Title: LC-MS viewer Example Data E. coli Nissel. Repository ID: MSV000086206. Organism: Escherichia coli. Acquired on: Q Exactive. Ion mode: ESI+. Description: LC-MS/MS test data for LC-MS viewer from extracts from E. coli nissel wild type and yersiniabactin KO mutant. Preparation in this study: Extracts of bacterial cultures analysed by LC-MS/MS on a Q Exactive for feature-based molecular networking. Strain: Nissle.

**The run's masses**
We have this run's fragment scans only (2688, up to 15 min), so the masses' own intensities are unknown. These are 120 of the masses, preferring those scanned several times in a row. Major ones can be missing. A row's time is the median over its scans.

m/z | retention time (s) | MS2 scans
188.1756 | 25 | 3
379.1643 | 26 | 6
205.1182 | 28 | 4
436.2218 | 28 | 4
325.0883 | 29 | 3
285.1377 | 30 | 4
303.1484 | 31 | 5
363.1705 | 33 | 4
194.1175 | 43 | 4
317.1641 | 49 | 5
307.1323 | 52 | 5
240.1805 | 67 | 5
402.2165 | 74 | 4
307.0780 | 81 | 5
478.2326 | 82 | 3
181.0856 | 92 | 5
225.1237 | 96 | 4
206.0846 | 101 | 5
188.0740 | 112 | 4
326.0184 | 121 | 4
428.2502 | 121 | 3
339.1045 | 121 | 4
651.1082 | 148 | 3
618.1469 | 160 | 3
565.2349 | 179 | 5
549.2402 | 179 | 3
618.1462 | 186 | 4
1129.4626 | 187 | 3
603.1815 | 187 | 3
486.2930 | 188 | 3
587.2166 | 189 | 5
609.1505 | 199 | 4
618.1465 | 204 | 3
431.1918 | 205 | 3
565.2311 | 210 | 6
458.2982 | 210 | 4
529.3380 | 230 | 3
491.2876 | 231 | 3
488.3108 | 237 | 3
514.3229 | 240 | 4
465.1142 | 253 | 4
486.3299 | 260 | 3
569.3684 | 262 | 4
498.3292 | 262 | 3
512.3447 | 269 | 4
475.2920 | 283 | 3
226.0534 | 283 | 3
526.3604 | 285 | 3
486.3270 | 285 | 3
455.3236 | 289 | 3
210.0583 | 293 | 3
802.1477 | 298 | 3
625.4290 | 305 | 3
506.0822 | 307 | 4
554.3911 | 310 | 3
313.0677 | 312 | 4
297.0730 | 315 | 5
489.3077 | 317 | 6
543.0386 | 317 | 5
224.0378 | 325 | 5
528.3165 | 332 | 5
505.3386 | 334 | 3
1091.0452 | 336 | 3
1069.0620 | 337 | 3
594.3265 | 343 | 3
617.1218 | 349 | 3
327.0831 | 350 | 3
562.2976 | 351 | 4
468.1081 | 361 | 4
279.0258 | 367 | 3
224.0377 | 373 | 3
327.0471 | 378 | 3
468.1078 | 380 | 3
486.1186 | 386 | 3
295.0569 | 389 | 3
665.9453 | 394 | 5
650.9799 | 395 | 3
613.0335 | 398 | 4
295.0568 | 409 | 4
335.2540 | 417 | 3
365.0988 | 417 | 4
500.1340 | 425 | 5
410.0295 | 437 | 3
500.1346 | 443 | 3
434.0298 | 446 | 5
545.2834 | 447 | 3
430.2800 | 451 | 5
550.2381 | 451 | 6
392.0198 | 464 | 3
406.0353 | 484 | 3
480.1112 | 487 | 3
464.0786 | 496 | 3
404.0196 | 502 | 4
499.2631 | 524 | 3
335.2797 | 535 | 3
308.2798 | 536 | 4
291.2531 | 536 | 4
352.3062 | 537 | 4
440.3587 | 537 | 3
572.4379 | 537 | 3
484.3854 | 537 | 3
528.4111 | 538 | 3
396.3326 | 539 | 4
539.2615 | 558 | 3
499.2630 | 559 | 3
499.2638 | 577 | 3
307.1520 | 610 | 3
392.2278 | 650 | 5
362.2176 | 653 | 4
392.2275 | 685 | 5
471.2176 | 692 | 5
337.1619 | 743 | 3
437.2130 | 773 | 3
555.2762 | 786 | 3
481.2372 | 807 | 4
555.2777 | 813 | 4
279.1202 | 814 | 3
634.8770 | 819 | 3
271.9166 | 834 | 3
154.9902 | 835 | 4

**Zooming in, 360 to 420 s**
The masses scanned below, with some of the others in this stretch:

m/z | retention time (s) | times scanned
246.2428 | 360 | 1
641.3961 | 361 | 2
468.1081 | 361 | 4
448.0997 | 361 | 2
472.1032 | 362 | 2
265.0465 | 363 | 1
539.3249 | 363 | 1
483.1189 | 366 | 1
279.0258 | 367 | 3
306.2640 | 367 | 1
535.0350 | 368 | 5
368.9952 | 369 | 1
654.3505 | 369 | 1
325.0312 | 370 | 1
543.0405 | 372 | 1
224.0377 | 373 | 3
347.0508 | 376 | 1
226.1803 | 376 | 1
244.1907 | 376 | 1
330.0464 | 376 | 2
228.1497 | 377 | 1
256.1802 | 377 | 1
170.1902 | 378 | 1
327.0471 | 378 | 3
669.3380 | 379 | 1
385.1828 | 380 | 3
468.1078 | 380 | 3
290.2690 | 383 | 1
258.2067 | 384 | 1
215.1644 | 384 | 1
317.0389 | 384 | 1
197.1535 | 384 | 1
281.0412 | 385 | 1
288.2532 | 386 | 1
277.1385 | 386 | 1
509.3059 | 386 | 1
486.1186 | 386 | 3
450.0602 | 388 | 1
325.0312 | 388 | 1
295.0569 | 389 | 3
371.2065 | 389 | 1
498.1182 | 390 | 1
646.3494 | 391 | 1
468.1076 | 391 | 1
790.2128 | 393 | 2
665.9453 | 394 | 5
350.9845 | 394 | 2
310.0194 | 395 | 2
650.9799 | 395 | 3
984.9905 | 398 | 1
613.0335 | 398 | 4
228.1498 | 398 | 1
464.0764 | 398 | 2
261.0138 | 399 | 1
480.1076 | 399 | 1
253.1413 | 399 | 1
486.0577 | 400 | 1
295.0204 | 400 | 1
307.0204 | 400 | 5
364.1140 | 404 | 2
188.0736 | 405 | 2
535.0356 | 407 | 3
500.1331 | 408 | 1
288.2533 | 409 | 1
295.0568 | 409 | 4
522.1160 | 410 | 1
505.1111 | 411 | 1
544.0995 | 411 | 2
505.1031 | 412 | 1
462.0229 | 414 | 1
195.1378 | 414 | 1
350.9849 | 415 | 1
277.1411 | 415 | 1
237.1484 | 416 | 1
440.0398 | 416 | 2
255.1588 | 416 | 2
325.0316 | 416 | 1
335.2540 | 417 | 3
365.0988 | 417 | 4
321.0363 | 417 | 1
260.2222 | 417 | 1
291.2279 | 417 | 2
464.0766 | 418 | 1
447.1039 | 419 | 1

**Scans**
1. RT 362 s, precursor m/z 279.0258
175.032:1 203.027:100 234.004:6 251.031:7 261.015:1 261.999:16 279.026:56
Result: Likely formula C12H10N2O2S2 ([M+H]+, ion C12H11N2O2S2+). Estimated probability 0.97.
Candidates for C12H10N2O2S2 [M+H]+, with the chance of each:
  Oc1ccccc1-c1nc(C2=NC(O)CS2)cs1 (in silico) (0.15)
  something else (0.85)
Fragment ions:
  203.027 C10H7N2OS+
  234.004 C11H8NOS2+
  251.031 C11H11N2OS2+
  261.999 C12H8NO2S2+
  279.026 C12H11N2O2S2+ precursor

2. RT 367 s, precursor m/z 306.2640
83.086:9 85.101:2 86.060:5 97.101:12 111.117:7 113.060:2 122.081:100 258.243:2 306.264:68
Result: Best ion formula, uncertain: C16H36NO4+. Estimated probability 0.80.
Fragment ions:
  83.086 C6H11+
  86.060 C4H8NO+
  97.101 C7H13+
  111.117 C8H15+
  122.081 C4H12NO3+
  306.264 C16H36NO4+ precursor

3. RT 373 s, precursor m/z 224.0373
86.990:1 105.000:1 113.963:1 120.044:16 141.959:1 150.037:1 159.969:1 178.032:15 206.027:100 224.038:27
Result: Likely formula C10H9NO3S ([M+H]+, ion C10H10NO3S+). Estimated probability 0.94.
Candidates for C10H9NO3S [M+H]+, with the chance of each:
  Dihydroaeruginoic acid, O=C(O)C1CSC(c2ccccc2O)=N1 (0.13)
  something else (0.87)
Fragment ions:
  120.044 C7H6NO+
  178.032 C9H8NOS+
  206.027 C10H8NO2S+
  224.038 C10H10NO3S+ precursor

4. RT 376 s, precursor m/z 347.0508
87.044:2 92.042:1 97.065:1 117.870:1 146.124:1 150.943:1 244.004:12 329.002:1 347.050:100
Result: Small ions: 97.065 C6H9O+, 87.044 C4H7O2+. No confident formula. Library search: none.

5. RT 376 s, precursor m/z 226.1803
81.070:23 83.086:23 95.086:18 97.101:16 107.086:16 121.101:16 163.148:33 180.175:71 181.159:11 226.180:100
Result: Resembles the [M+H-H2O]+ spectrum of Brassylic acid (O=C(O)CCCCCCCCCCCC(=O)O, m/z 227.1642); the precursor differs by +HN -O. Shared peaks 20, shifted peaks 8. That gives C13H24NO2+. The formula is firmer than the structure.
Fragment ions:
  81.070 C6H9+
  83.086 C6H11+
  95.086 C7H11+
  97.101 C7H13+
  107.086 C8H11+
  121.101 C9H13+
  163.148 C12H19+
  180.175 C12H22N+
  181.159 C12H21O+
  226.180 C13H24NO2+ precursor

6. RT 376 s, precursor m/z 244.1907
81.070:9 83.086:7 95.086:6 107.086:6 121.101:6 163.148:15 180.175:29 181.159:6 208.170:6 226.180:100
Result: Likely formula C13H25NO3 ([M+H]+, ion C13H26NO3+). Estimated probability 0.99.
Candidates for C13H25NO3 [M+H]+, with the chance of each:
  13-amino-13-oxotridecanoic acid, NC(=O)CCCCCCCCCCCC(=O)O (in silico) (0.21)
  something else (0.79)
Fragment ions:
  81.070 C6H9+
  83.086 C6H11+
  95.086 C7H11+
  107.086 C8H11+
  121.101 C9H13+
  163.148 C12H19+
  180.175 C12H22N+
  181.159 C12H21O+
  208.170 C13H22NO+
  226.180 C13H24NO2+

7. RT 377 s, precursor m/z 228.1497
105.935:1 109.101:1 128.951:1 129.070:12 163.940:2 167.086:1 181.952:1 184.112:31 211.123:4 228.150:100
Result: Best ion formula, uncertain: C14H18N3+. Estimated probability 0.84.
Candidates for C14H14N2 [M+NH4]+, with the chance of each:
  CC(C#N)C1CCC(C#N)c2ccccc21 (0.23)
  something else (0.77)
Fragment ions:
  129.070 C10H9+
  167.086 C13H11+
  184.112 C13H14N+
  211.123 C14H15N2+
  228.150 C14H18N3+ precursor

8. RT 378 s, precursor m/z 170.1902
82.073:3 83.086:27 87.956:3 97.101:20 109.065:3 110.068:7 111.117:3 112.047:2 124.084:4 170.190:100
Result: The ion is C11H24N+. Estimated probability 1.00.
Fragment ions:
  83.086 C6H11+
  97.101 C7H13+
  111.117 C8H15+
  170.190 C11H24N+ precursor

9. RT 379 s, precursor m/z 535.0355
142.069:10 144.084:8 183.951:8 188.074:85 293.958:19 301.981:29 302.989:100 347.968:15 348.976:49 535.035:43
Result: Ranked ion formulas (unconfirmed): C14H19N2O18S+, score 0.17. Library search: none.

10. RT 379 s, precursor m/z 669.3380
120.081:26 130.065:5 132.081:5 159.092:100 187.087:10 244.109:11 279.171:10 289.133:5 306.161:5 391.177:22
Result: Likely formula C37H44N6O6 ([M+H]+, ion C37H45N6O6+). Estimated probability 1.00.
Fragment ions:
  120.081 C8H10N+
  130.065 C9H8N+
  132.081 C9H10N+
  159.092 C10H11N2+
  187.087 C11H11N2O+
  244.109 C13H14N3O2+
  279.171 C15H23N2O3+
  289.133 C19H17N2O+
  306.161 C19H20N3O+
  391.177 C22H23N4O3+

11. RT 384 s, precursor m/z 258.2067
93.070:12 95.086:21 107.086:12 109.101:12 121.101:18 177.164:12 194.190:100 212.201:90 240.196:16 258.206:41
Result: Likely formula C14H27NO3 ([M+H]+, ion C14H28NO3+). Estimated probability 0.96.
Candidates for C14H27NO3 [M+H]+, with the chance of each:
  2-amino-3-oxotetradecanoic acid, CCCCCCCCCCCC(=O)C(N)C(=O)O (0.13)
  something else (0.87)
Fragment ions:
  93.070 C7H9+
  95.086 C7H11+
  107.086 C8H11+
  109.101 C8H13+
  121.101 C9H13+
  177.164 C13H21+
  194.190 C13H24N+
  212.201 C13H26NO+
  240.196 C14H26NO2+
  258.206 C14H28NO3+ precursor

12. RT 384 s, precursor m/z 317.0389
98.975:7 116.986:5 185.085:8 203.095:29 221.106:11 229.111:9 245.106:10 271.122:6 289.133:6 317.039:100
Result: The ion is C13H14N2NaO2S2+. This ion alone may not settle the call.

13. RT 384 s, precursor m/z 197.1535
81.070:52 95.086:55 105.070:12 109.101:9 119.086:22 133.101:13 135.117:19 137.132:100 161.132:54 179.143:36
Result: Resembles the [M+H-H2O]+ spectrum of 3-hydroxy-4-decenoic acid (CCCCCC=CC(O)CC(=O)O, m/z 169.1223); the precursor differs by +C2H4. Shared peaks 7, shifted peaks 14. Ion formula C12H21O2+. Suggests C2H4 more (chain two carbons longer, or two methyls). The link is tentative.
Fragment ions:
  81.070 C6H9+
  95.086 C7H11+
  105.070 C8H9+
  109.101 C8H13+
  119.086 C9H11+
  133.101 C10H13+
  135.117 C10H15+
  137.132 C10H17+
  161.132 C12H17+
  179.143 C12H19O+

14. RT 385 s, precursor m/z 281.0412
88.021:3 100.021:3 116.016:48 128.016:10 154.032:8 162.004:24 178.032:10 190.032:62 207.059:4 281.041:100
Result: Likely formula C12H12N2O2S2 ([M+H]+, ion C12H13N2O2S2+). Estimated probability 0.97.
Fragment ions:
  88.021 C3H6NS+
  100.021 C4H6NS+
  116.016 C4H6NOS+
  128.016 C5H6NOS+
  154.032 C7H8NOS+
  162.004 C5H8NOS2+
  178.032 C9H8NOS+
  190.032 C10H8NOS+
  207.059 C10H11N2OS+
  281.041 C12H13N2O2S2+ precursor

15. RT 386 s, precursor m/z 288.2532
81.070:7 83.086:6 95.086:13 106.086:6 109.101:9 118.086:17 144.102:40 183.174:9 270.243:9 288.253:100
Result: The ion is C16H34NO3+. Estimated probability 0.96.
Fragment ions:
  81.070 C6H9+
  83.086 C6H11+
  95.086 C7H11+
  106.086 C4H12NO2+
  109.101 C8H13+
  118.086 C5H12NO2+
  144.102 C7H14NO2+
  183.174 C12H23O+
  270.243 C16H32NO2+
  288.253 C16H34NO3+ precursor

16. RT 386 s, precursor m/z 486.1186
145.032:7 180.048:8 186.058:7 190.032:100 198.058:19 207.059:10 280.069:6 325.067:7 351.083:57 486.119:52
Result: Best ion formula, uncertain: C20H28N3O5S3+. Estimated probability 0.69.
Candidates for C20H27N3O5S3 [M+H]+, with the chance of each:
  CSCC(NC(=O)C(C)C(O)C1CSC(C2CSC(c3ccccc3O)=N2)N1)C(=O)O (in silico) (0.09)
  CC(C(=O)NC(CCS)C(=O)O)C(O)C1CSC(C2CSC(c3ccccc3O)=N2)N1 (in silico) (0.08)
  something else (0.83)
Fragment ions:
  145.032 C6H9O2S+
  180.048 C9H10NOS+
  186.058 C8H12NO2S+
  190.032 C10H8NOS+
  198.058 C9H12NO2S+
  207.059 C10H11N2OS+
  280.069 C10H18NO4S2+
  325.067 C14H17N2O3S2+
  351.083 C16H19N2O3S2+
  486.119 C20H28N3O5S3+ precursor

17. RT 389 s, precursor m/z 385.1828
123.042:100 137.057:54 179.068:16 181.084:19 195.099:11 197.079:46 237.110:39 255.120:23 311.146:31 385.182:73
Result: Best ion formula, uncertain: C17H30NaO8+. Estimated probability 0.62.
Fragment ions:
  123.042 C5H8NaO2+
  137.057 C6H10NaO2+
  179.068 C8H12NaO3+
  181.084 C8H14NaO3+
  195.099 C9H16NaO3+
  197.079 C8H14NaO4+
  237.110 C11H18NaO4+
  255.120 C11H20NaO5+
  311.146 C14H24NaO6+
  385.182 C17H30NaO8+ precursor

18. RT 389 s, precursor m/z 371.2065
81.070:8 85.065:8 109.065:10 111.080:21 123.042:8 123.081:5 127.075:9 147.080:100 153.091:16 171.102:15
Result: Likely formula C19H30O7 ([M+H]+, ion C19H31O7+). Estimated probability 0.97.
Fragment ions:
  81.070 C6H9+
  85.065 C5H9O+
  109.065 C7H9O+
  111.080 C7H11O+
  123.081 C8H11O+
  127.075 C7H11O2+
  147.080 C10H11O+
  153.091 C9H13O2+
  171.102 C9H15O3+

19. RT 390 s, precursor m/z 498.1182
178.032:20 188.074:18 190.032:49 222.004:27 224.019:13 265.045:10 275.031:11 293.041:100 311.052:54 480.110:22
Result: Likely formula C21H27N3O5S3 ([M+H]+, ion C21H28N3O5S3+). Estimated probability 0.94. Likely class: Carboxylic acids and derivatives.
Fragment ions:
  178.032 C9H8NOS+
  188.074 C8H14NO2S+
  190.032 C10H8NOS+
  222.004 C10H8NOS2+
  224.019 C10H10NOS2+
  265.045 C12H13N2OS2+
  275.031 C13H11N2OS2+
  293.041 C13H13N2O2S2+
  311.052 C13H15N2O3S2+
  480.110 C21H26N3O4S3+

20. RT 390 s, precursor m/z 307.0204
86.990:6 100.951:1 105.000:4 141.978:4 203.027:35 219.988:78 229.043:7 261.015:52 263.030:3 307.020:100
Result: The ion is C13H11N2O3S2+. Estimated probability 1.00. Likely class: Carboxylic acids and derivatives.
Fragment ions:
  86.990 C3H3OS+
  105.000 C3H5O2S+
  141.978 C5H4NS2+
  203.027 C10H7N2OS+
  219.988 C10H6NOS2+
  229.043 C12H9N2OS+
  261.015 C12H9N2OS2+
  263.030 C12H11N2OS2+
  307.020 C13H11N2O3S2+ precursor

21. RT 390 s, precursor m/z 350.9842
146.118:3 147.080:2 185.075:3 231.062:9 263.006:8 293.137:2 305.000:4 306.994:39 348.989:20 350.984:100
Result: Losses from the precursor: CO2 to 306.994. Small ions: 146.118 C7H16NO2+. No confident formula. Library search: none.

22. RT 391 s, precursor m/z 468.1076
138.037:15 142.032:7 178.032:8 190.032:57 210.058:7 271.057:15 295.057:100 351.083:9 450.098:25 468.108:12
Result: Likely formula C20H25N3O4S3 ([M+H]+, ion C20H26N3O4S3+). Estimated probability 0.96.
Fragment ions:
  138.037 C7H8NS+
  142.032 C6H8NOS+
  178.032 C9H8NOS+
  190.032 C10H8NOS+
  210.058 C10H12NO2S+
  295.057 C13H15N2O2S2+
  351.083 C16H19N2O3S2+
  450.098 C20H24N3O3S3+
  468.108 C20H26N3O4S3+ precursor

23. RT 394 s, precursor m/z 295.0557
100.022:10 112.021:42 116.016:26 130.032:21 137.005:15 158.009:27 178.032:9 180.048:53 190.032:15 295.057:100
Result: Likely formula C13H14N2O2S2 ([M+H]+, ion C13H15N2O2S2+). Estimated probability 0.98.
Fragment ions:
  100.022 C4H6NS+
  112.021 C5H6NS+
  116.016 C4H6NOS+
  130.032 C5H8NOS+
  137.005 C7H5OS+
  158.009 C6H8NS2+
  178.032 C9H8NOS+
  180.048 C9H10NOS+
  190.032 C10H8NOS+
  295.057 C13H15N2O2S2+ precursor

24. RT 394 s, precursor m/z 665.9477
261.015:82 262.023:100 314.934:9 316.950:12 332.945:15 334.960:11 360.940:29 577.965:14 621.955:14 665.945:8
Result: Reads as inorganic or metal-containing ion. Estimated probability 0.80.

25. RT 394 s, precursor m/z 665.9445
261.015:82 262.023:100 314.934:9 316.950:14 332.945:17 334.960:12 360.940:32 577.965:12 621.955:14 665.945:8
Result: Reads as inorganic or metal-containing ion. Estimated probability 0.80.

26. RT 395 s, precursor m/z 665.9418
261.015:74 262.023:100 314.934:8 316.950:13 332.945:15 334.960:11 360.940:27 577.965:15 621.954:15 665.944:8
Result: Reads as inorganic or metal-containing ion. Estimated probability 0.80.

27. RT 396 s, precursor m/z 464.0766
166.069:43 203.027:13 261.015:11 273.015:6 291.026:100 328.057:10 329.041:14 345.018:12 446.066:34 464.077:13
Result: Best ion formula, uncertain: C20H22N3O4S3+. Estimated probability 0.76.
Fragment ions:
  166.069 C9H12NS+
  203.027 C10H7N2OS+
  261.015 C12H9N2OS2+
  273.015 C13H9N2OS2+
  291.026 C13H11N2O2S2+
  328.057 C16H14N3OS2+
  329.041 C16H13N2O2S2+
  345.018 C16H13N2OS3+
  446.066 C20H20N3O3S3+
  464.077 C20H22N3O4S3+ precursor

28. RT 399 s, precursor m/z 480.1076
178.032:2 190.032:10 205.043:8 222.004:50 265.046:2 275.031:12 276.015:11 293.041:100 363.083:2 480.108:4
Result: Likely formula C21H25N3O4S3 ([M+H]+, ion C21H26N3O4S3+). Estimated probability 0.96. Likely class: Carboxylic acids and derivatives.
Fragment ions:
  190.032 C10H8NOS+
  205.043 C10H9N2OS+
  222.004 C10H8NOS2+
  275.031 C13H11N2OS2+
  293.041 C13H13N2O2S2+
  480.108 C21H26N3O4S3+ precursor

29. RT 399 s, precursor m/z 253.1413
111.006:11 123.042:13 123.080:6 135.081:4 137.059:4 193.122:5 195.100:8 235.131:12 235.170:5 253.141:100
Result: Likely formula C12H22O4 ([M+Na]+, ion C12H22NaO4+). Estimated probability 0.94.
Candidates for C12H22O4 [M+Na]+, with the chance of each:
  CC1(C)OC(C)(C(C)(C)O)CCC1C(=O)O (0.06)
  4-hydroxy-6-[(4S)-4-hydroxyhexyl]-5-methyloxan-2-one, CCC(O)CCCC1OC(=O)CC(O)C1C (0.04)
  something else (0.90)
Fragment ions:
  111.006 C3H4NaO3+
  123.042 C5H8NaO2+
  123.080 C8H11O+
  135.081 C9H11O+
  137.059 C8H9O2+
  193.122 C12H17O2+
  195.100 C9H16NaO3+
  235.131 C12H20NaO3+
  253.141 C12H22NaO4+ precursor

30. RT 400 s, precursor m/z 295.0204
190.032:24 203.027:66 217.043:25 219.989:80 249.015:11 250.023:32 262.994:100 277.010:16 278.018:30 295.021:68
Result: Likely formula C12H10N2O3S2 ([M+H]+, ion C12H11N2O3S2+). Estimated probability 0.92.
Fragment ions:
  190.032 C10H8NOS+
  203.027 C10H7N2OS+
  217.043 C11H9N2OS+
  219.989 C10H6NOS2+
  249.015 C11H9N2OS2+
  250.023 C11H10N2OS2+•
  262.994 C11H7N2O2S2+
  277.010 C12H9N2O2S2+
  278.018 C12H10N2O2S2+•
  295.021 C12H11N2O3S2+ precursor

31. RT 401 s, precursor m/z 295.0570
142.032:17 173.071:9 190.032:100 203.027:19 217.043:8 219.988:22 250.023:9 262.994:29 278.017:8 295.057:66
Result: Likely formula C13H14N2O2S2 ([M+H]+, ion C13H15N2O2S2+). Estimated probability 0.79.
Fragment ions:
  142.032 C6H8NOS+
  173.071 C10H9N2O+
  190.032 C10H8NOS+
  203.027 C10H7N2OS+
  217.043 C11H9N2OS+
  219.988 C10H6NOS2+
  295.057 C13H15N2O2S2+ precursor

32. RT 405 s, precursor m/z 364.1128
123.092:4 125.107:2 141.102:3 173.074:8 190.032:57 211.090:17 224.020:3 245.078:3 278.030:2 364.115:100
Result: Likely formula C17H21N3O2S2 ([M+H]+, ion C17H22N3O2S2+). Estimated probability 0.85.
Fragment ions:
  123.092 C7H11N2+
  141.102 C7H13N2O+
  173.074 C7H13N2OS+
  190.032 C10H8NOS+
  211.090 C10H15N2OS+
  224.020 C10H10NOS2+
  245.078 C10H17N2OS2+
  278.030 C13H12NO2S2+
  364.115 C17H22N3O2S2+ precursor

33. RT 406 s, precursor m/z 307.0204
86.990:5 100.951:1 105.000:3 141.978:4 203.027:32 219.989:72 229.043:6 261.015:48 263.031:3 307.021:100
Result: Tentatively O=C(O)C1CSC(c2csc(-c3ccccc3O)n2)=N1 (C13H10N2O3S2, [M+H]+). Estimated probability 0.55. Likely class: Carboxylic acids and derivatives.
Candidates for C13H10N2O3S2 [M+H]+, with the chance of each:
  O=C(O)C1CSC(c2csc(-c3ccccc3O)n2)=N1 (0.55)
  C=COc1ccc2nc(C3=NC(C(=O)O)CS3)sc2c1 (0.06)
  O=C(O)C1CSC(C=Cc2nc3ccc(O)cc3s2)=N1 (0.03)
  something else (0.36)
Fragment ions:
  86.990 C3H3OS+
  105.000 C3H5O2S+
  141.978 C5H4NS2+
  203.027 C10H7N2OS+
  219.989 C10H6NOS2+
  229.043 C12H9N2OS+
  261.015 C12H9N2OS2+
  263.031 C12H11N2OS2+
  307.021 C13H11N2O3S2+ precursor

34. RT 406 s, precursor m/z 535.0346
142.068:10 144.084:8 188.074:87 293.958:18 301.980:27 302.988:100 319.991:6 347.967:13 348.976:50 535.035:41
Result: Ranked ion formulas (unconfirmed): C14H19N2O18S+, score 0.16. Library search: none.

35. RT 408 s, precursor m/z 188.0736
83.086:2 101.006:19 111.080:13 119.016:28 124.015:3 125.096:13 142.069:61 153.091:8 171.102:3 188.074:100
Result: Likely formula C8H13NO2S ([M+H]+, ion C8H14NO2S+). Estimated probability 0.75.
Candidates for C8H13NO2S [M+H]+, with the chance of each:
  4-methyl-2-propan-2-yl-5H-1,3-thiazole-4-carboxylic acid, CC(C)C1=NC(C)(C(=O)O)CS1 (0.11)
  something else (0.89)
Fragment ions:
  101.006 C4H5OS+
  111.080 C7H11O+
  119.016 C4H7O2S+
  125.096 C8H13O+
  142.069 C7H12NS+
  188.074 C8H14NO2S+ precursor

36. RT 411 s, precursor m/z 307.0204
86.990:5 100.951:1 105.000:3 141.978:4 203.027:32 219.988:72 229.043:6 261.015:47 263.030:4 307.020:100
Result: Tentatively O=C(O)C1CSC(c2csc(-c3ccccc3O)n2)=N1 (C13H10N2O3S2, [M+H]+). Estimated probability 0.55. Likely class: Carboxylic acids and derivatives.
Candidates for C13H10N2O3S2 [M+H]+, with the chance of each:
  O=C(O)C1CSC(c2csc(-c3ccccc3O)n2)=N1 (0.55)
  C=COc1ccc2nc(C3=NC(C(=O)O)CS3)sc2c1 (0.06)
  O=C(O)C1CSC(C=Cc2nc3ccc(O)cc3s2)=N1 (0.03)
  something else (0.36)
Fragment ions:
  86.990 C3H3OS+
  105.000 C3H5O2S+
  141.978 C5H4NS2+
  203.027 C10H7N2OS+
  219.988 C10H6NOS2+
  229.043 C12H9N2OS+
  261.015 C12H9N2OS2+
  263.030 C12H11N2OS2+
  307.020 C13H11N2O3S2+ precursor

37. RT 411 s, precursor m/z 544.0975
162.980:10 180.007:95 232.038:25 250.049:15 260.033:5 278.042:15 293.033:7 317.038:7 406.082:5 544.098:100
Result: No confident formula. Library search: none.

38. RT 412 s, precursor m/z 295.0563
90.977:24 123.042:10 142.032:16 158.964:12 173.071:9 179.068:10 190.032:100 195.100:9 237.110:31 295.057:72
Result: Likely formula C13H14N2O2S2 ([M+H]+, ion C13H15N2O2S2+). A better scan would help confirm this. Estimated probability 0.71.
Fragment ions:
  142.032 C6H8NOS+
  173.071 C10H9N2O+
  190.032 C10H8NOS+
  295.057 C13H15N2O2S2+ precursor

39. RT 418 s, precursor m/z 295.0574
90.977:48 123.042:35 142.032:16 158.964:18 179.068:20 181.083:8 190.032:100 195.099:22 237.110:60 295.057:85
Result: The ion is C13H15N2O2S2+. A better scan would help confirm this.

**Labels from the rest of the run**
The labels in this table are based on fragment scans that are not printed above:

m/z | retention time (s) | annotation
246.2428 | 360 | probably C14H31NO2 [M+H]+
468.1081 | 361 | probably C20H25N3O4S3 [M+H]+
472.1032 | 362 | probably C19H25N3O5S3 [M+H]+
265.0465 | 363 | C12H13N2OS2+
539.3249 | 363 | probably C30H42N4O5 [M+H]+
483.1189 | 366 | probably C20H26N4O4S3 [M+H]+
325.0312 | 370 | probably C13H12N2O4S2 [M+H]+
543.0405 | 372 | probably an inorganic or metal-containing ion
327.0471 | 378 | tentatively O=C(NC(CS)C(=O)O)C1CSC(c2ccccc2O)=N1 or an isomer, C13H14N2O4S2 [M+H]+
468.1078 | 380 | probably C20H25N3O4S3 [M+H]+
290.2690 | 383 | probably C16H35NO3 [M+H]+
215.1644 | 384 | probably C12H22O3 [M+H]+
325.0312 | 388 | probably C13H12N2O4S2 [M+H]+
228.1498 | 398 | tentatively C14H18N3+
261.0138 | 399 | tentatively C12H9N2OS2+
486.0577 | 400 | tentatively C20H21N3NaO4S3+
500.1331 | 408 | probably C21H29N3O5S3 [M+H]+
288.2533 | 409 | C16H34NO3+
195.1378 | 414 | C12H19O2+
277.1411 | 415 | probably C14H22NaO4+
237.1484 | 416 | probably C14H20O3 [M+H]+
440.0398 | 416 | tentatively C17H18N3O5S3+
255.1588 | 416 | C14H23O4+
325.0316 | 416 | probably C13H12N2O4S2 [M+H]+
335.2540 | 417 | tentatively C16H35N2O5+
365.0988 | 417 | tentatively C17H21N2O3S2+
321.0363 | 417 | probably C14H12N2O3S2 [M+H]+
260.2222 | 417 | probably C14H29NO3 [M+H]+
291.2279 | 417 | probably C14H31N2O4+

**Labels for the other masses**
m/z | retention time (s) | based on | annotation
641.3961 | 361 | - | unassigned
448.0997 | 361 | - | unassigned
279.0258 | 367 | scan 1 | probably C12H10N2O2S2 [M+H]+
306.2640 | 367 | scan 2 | tentatively C16H36NO4+
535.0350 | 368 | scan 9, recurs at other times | unassigned (perhaps background, or a peak's tail)
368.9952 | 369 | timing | probably [M+2Na-H]+ of the molecule that gives 325.0312 (C13H12N2O4S2)
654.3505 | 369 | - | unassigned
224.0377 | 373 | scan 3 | probably C10H9NO3S [M+H]+
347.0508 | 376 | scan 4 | unassigned
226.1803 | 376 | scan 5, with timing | probably [M+H-H2O]+ of the molecule that gives 244.1907 (C13H25NO3)
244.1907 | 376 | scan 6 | probably C13H25NO3 [M+H]+
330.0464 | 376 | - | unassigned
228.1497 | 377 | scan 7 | tentatively C14H18N3+
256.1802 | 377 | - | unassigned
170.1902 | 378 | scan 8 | C11H24N+
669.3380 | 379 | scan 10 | probably C37H44N6O6 [M+H]+
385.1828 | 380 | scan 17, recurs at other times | tentatively C17H30NaO8+ (perhaps background, or a peak's tail)
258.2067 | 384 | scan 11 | probably C14H27NO3 [M+H]+
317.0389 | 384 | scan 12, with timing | probably [M+Na]+ of the molecule that gives 295.0569 (C13H14N2O2S2)
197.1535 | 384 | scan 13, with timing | probably [M+H-H2O]+ of the molecule that gives 215.1644 (C12H22O3)
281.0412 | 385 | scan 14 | probably C12H12N2O2S2 [M+H]+
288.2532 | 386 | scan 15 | C16H34NO3+
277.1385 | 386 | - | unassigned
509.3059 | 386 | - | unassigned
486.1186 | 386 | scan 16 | tentatively C20H28N3O5S3+
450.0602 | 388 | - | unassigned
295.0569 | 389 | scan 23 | probably C13H14N2O2S2 [M+H]+
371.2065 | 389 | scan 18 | probably C19H30O7 [M+H]+
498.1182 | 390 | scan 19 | probably C21H27N3O5S3 [M+H]+
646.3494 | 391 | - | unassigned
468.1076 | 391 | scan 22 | probably C20H25N3O4S3 [M+H]+
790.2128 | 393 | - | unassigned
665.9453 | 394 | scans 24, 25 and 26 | probably an inorganic or metal-containing ion
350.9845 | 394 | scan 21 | unassigned
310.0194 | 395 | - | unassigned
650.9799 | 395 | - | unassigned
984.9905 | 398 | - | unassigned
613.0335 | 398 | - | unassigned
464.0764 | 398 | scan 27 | tentatively C20H22N3O4S3+
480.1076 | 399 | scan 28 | probably C21H25N3O4S3 [M+H]+
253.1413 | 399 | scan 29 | probably C12H22O4 [M+Na]+
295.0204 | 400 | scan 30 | probably C12H10N2O3S2 [M+H]+
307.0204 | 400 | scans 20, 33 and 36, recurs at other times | tentatively O=C(O)C1CSC(c2csc(-c3ccccc3O)n2)=N1, C13H10N2O3S2 [M+H]+ (perhaps background, or a peak's tail)
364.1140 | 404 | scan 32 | probably C17H21N3O2S2 [M+H]+
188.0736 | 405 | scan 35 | probably C8H13NO2S [M+H]+
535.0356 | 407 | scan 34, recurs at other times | unassigned (perhaps background, or a peak's tail)
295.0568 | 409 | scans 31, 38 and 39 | probably C13H14N2O2S2 [M+H]+
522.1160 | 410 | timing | probably [M+Na]+ of the molecule that gives 500.1331 (C21H29N3O5S3)
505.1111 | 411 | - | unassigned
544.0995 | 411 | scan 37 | unassigned
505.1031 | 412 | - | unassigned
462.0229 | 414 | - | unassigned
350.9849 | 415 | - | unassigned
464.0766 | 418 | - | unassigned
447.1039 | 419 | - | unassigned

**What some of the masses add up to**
- At 370 s, 2 masses probably come from one molecule, C13H12N2O4S2: 325.0312 [M+H]+ and 368.9952 [M+2Na-H]+.
- At 376 s, 2 masses probably come from one molecule, C13H25NO3: 244.1907 [M+H]+ and 226.1803 [M+H-H2O]+.
- At 384 s, 2 masses probably come from one molecule, C12H22O3: 215.1644 [M+H]+ and 197.1535 [M+H-H2O]+.
- At 389 s, 2 masses probably come from one molecule, C13H14N2O2S2: 295.0569 [M+H]+ and 317.0389 [M+Na]+.
- At 408 s, 2 masses probably come from one molecule, C21H29N3O5S3: 500.1331 [M+H]+ and 522.1160 [M+Na]+.